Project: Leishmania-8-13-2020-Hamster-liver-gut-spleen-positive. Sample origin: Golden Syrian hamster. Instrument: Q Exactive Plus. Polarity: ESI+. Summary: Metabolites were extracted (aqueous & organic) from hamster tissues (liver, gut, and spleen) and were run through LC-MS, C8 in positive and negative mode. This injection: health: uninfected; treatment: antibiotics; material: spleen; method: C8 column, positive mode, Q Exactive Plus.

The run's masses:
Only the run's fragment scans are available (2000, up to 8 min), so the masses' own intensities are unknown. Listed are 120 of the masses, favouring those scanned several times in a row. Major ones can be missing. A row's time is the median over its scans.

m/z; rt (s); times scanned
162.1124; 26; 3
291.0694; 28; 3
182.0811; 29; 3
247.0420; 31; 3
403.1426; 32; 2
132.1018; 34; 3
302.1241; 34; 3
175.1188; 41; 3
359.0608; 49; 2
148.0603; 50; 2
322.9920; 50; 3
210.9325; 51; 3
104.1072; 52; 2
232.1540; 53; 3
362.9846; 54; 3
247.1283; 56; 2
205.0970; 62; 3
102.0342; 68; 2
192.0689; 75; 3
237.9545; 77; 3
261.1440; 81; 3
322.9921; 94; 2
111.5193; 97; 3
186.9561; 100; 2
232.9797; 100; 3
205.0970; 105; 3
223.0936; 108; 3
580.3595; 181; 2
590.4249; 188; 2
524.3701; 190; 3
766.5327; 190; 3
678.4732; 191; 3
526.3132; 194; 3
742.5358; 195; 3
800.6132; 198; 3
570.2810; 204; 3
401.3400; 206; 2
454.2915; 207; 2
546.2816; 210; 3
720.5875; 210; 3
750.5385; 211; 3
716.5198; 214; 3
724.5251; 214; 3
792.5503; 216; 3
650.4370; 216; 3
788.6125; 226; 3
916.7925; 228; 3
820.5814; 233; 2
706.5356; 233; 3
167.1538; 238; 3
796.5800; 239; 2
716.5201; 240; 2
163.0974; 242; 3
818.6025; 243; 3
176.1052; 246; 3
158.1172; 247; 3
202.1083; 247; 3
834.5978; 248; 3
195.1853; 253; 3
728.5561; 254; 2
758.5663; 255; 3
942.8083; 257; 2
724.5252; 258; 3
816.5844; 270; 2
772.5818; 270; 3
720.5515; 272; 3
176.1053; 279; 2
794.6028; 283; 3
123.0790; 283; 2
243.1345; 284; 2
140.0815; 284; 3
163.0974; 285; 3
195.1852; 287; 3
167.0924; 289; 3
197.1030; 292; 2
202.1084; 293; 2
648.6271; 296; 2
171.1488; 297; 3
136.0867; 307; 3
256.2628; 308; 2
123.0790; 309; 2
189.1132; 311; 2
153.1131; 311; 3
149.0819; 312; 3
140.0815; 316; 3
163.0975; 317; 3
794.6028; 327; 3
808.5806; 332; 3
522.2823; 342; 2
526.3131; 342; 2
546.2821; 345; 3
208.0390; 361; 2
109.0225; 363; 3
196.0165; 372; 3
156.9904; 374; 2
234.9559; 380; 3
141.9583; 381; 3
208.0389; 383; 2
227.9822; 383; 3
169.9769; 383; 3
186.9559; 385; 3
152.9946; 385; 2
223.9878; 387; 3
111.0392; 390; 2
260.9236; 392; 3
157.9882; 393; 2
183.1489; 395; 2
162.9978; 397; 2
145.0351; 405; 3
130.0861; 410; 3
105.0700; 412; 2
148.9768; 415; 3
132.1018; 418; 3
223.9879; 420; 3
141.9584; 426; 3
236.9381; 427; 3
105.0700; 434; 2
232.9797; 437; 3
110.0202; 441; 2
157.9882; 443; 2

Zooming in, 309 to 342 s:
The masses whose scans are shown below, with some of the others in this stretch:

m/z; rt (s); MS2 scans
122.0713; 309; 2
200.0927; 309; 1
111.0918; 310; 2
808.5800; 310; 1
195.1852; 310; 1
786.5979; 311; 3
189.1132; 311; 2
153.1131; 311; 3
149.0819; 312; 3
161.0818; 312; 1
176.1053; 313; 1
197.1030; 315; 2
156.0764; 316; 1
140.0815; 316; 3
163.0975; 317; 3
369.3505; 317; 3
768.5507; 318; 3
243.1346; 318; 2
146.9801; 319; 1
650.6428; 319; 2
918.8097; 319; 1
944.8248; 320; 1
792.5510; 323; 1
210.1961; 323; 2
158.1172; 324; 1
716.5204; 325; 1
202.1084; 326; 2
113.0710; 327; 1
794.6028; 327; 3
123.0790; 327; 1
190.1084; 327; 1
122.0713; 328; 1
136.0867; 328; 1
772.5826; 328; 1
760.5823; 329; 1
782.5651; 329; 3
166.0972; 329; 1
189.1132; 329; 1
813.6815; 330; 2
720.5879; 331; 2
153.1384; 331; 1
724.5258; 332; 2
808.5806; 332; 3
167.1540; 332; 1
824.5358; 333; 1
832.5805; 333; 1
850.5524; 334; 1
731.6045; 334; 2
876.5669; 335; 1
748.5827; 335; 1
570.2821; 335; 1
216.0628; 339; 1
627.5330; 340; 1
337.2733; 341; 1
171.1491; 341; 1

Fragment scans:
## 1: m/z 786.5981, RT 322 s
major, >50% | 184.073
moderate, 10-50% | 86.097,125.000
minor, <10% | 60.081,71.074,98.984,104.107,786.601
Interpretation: Level 3: PC 36:2 | C44H84NO8P | [M+H]+. Sum composition; the individual chains are not resolved.

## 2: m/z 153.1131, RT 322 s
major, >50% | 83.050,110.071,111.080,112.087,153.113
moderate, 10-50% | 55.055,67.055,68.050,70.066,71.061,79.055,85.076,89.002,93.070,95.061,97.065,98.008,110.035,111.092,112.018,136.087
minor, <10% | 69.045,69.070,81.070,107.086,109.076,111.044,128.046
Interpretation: Fragments: 136.087 C7H10N3+, 112.087 C5H10N3+, 110.071 C5H8N3+, 70.066 C4H8N+. Composition C7H13N4+; not identified further. (p = 0.94)

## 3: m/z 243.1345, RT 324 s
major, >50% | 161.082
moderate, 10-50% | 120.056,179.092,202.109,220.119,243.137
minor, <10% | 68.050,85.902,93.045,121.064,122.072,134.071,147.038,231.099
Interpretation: Composition C12H15N6+; not identified further. Another ion of the same compound would help confirm this. (p = 0.97)

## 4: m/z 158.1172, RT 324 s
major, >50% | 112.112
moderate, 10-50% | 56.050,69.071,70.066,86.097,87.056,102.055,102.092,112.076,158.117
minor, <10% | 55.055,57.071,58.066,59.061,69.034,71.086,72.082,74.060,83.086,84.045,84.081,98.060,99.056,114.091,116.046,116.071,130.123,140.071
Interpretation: Assigned product ions: 112.112 C7H14N+, 86.097 C5H12N+, 56.050 C3H6N+. Ion C8H16NO2+, likely [M+H]+ of C8H15NO2; structure open. (p = 0.87).
Candidates for C8H15NO2 [M+H]+, with the chance of each:
- 2-(ethenylamino)-4-methylpentanoic acid, C=CNC(CC(C)C)C(=O)O (0.13)
- 2-methyl-4-(2-methylpropyl)-1,3-oxazolidin-5-one, CC(C)CC1NC(C)OC1=O (0.04)
- none of these (0.83)

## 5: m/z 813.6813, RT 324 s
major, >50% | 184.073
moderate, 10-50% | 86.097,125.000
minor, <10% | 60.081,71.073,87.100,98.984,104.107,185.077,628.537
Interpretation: Fragment formulas: 184.073 C5H15NO4P+, 86.097 C5H12N+. Lipid: SM 42:2;O2 (C47H93N2O6P, [M+H]+).

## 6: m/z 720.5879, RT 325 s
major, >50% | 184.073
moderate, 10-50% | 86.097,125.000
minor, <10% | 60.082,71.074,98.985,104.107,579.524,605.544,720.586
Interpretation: Assigned product ions: 184.073 C5H15NO4P+, 125.000 C2H6O4P+, 86.097 C5H12N+. Level 3: PC O-32:0 | C40H82NO7P | [M+H]+. Sum composition; the individual chains are not resolved.

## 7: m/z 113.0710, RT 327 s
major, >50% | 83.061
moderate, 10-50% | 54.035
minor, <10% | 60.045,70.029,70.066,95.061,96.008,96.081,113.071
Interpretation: Assigned product ions: 83.061 C4H7N2+, 54.035 C3H4N+. Composition C5H9N2O+; not identified further. (p = 0.99)

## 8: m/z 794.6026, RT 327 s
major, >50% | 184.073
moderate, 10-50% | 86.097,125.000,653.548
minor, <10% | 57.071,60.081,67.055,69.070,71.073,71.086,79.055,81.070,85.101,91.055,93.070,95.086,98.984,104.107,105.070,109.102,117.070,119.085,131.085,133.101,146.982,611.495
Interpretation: Fragment formulas: 184.073 C5H15NO4P+, 86.097 C5H12N+. Lipid PC O-38:5 (C46H84NO7P, [M+H]+); chains and positions are not fixed. (p = 0.95)

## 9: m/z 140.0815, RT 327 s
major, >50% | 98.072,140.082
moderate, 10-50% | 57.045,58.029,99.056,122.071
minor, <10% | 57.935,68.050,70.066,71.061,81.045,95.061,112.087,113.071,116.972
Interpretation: Fragment formulas: 122.071 C6H8N3+, 99.056 C4H7N2O+, 98.072 C4H8N3+, 71.061 C3H7N2+, 58.029 C2H4NO+, 57.045 C2H5N2+. Composition C6H10N3O+; not identified further. (p = 0.99)

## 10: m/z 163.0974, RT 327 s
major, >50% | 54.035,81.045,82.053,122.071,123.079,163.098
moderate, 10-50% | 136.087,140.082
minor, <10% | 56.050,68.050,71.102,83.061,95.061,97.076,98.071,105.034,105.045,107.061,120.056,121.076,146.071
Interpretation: Fragment formulas: 136.087 C7H10N3+, 122.071 C6H8N3+, 81.045 C4H5N2+, 54.035 C3H4N+. Composition C8H11N4+; not identified further. (p = 1.00)

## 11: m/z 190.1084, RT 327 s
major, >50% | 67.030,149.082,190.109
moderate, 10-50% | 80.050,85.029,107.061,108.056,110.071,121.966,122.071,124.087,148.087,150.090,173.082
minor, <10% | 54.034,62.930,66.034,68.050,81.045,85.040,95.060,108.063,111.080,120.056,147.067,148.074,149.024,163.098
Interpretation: Assigned ions: 149.082 C7H9N4+, 67.030 C3H3N2+. Composition C9H12N5+; not identified further. (p = 0.99)

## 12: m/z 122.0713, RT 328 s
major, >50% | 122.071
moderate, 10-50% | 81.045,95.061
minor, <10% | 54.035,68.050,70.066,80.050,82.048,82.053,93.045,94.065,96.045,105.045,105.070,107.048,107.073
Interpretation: Fragment formulas: 95.061 C5H7N2+, 81.045 C4H5N2+, 54.035 C3H4N+. Composition C6H8N3+; not identified further. (p = 1.00)

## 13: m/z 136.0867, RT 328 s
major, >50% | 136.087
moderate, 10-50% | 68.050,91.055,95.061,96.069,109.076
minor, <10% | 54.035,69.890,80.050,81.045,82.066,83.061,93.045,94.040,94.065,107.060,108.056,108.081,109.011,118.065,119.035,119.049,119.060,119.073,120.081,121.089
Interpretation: Assigned product ions: 119.060 C7H7N2+, 109.076 C6H9N2+, 108.056 C5H6N3+, 95.061 C5H7N2+, 68.050 C4H6N+, 54.035 C3H4N+. Composition C7H10N3+; not identified further. (p = 1.00)

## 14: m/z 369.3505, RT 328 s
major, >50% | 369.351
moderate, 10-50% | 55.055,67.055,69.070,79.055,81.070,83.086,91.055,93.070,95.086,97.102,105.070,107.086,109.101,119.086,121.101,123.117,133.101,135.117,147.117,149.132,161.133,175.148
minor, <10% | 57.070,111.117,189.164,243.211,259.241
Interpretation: Composition C27H45+; not identified further. (p = 1.00)

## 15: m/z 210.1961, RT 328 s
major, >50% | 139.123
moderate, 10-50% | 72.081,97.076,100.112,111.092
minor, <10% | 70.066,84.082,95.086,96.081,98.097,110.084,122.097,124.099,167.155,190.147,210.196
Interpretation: Assigned product ions: 139.123 C8H15N2+, 72.081 C4H10N+. Composition C12H24N3+; not identified further. (p = 0.98)

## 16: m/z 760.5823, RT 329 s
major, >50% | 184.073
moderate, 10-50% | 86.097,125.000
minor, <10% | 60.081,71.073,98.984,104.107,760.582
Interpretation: Assigned ions: 184.073 C5H15NO4P+, 86.097 C5H12N+. Level 3: PC 34:1 | C42H82NO8P | [M+H]+. Only the total of carbons and double bonds is known.

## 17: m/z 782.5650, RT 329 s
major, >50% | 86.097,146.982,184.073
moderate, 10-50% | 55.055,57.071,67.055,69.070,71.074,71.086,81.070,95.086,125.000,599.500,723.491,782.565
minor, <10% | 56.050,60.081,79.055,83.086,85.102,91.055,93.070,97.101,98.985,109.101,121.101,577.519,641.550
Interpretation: Fragments: 599.500 C37H68NaO4+, 146.982 C2H5NaO4P+, 86.097 C5H12N+. Composition C42H82NNaO8P+; not identified further. (p = 0.95) Class: Glycerophospholipids.

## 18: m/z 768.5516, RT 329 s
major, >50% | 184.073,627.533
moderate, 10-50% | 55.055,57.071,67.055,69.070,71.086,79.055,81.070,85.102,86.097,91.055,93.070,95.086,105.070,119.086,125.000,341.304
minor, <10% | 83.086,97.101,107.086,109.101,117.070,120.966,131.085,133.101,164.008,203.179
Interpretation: Assigned product ions: 627.533 C41H71O4+, 341.304 C21H41O3+, 184.073 C5H15NO4P+, 67.055 C5H7+. Composition C43H79NO8P+; not identified further. (p = 1.00) Class: Glycerophospholipids.

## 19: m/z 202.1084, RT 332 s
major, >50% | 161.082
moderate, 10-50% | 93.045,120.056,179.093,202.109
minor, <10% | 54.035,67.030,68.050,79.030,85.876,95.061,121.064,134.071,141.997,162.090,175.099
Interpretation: Assigned product ions: 161.082 C8H9N4+, 120.056 C6H6N3+, 93.045 C5H5N2+. Composition C10H12N5+; not identified further. (p = 0.99)

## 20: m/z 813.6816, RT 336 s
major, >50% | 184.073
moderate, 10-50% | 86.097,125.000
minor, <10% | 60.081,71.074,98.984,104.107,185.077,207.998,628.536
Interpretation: Assigned ions: 184.073 C5H15NO4P+, 125.000 C2H6O4P+, 86.097 C5H12N+, 60.081 C3H10N+. Level 3: SM 42:2;O2 | C47H93N2O6P | [M+H]+.

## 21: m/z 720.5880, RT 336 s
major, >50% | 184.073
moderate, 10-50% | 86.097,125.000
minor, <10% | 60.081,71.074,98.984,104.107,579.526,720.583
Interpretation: Fragments: 184.073 C5H15NO4P+, 86.097 C5H12N+. [M+H]+ of PC O-32:0, C40H82NO7P (rule-based lipid annotation). Sum composition; the individual chains are not resolved.

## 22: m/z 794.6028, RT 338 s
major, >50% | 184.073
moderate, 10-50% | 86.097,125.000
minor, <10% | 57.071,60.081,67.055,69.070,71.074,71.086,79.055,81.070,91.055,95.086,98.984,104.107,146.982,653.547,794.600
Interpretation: Assigned product ions: 184.073 C5H15NO4P+, 125.000 C2H6O4P+, 86.097 C5H12N+, 60.081 C3H10N+. Lipid: PC O-38:5 (C46H84NO7P, [M+H]+).

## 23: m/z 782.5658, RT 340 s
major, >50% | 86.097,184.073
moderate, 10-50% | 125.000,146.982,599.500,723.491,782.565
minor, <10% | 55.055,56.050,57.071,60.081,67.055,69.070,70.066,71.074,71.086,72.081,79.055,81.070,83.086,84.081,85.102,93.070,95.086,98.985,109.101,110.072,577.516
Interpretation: Fragment formulas: 599.500 C37H68NaO4+, 146.982 C2H5NaO4P+, 95.086 C7H11+, 86.097 C5H12N+, 81.070 C6H9+, 57.071 C4H9+. Composition C42H82NNaO8P+; not identified further. (p = 0.95)

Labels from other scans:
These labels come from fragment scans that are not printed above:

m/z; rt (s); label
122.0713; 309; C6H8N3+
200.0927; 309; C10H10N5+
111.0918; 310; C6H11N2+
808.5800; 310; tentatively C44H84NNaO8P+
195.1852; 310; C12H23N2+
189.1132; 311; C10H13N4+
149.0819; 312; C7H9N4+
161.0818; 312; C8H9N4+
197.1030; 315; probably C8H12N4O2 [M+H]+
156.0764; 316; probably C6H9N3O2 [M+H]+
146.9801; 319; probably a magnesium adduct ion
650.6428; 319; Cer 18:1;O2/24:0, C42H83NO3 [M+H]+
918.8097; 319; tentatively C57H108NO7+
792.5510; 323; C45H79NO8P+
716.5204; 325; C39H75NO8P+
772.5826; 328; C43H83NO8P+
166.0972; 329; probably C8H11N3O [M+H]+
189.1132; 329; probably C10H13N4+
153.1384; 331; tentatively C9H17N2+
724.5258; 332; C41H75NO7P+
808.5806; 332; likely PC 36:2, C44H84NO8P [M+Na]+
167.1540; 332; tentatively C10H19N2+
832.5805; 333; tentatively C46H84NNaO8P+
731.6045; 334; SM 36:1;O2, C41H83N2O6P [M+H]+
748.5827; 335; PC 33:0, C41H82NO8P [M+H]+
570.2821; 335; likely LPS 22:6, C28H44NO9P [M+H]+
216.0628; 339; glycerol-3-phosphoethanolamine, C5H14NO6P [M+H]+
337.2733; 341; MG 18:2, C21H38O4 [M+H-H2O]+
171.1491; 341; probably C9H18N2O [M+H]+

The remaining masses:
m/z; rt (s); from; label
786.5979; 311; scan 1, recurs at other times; PC 36:2, C44H84NO8P [M+H]+ (perhaps background, or a peak's tail)
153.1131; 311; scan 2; C7H13N4+
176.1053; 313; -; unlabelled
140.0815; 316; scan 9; C6H10N3O+
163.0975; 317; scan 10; C8H11N4+
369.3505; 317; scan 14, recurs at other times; C27H45+ (perhaps background, or a peak's tail)
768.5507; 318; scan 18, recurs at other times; C43H79NO8P+ (perhaps background, or a peak's tail)
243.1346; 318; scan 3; probably C12H15N6+
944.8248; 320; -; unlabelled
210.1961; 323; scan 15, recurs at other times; C12H24N3+ (perhaps background, or a peak's tail)
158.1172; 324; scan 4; probably C8H15NO2 [M+H]+
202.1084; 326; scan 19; C10H12N5+
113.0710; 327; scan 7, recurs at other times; C5H9N2O+ (perhaps background, or a peak's tail)
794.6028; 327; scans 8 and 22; PC O-38:5, C46H84NO7P [M+H]+
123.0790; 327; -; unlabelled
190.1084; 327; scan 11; C9H12N5+
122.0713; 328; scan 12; C6H8N3+
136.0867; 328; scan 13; C7H10N3+
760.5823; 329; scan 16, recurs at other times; PC 34:1, C42H82NO8P [M+H]+ (perhaps background, or a peak's tail)
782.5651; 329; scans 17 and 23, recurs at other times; C42H82NNaO8P+ (perhaps background, or a peak's tail)
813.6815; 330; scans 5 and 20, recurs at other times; SM 42:2;O2, C47H93N2O6P [M+H]+ (perhaps background, or a peak's tail)
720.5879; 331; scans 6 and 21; PC O-32:0, C40H82NO7P [M+H]+
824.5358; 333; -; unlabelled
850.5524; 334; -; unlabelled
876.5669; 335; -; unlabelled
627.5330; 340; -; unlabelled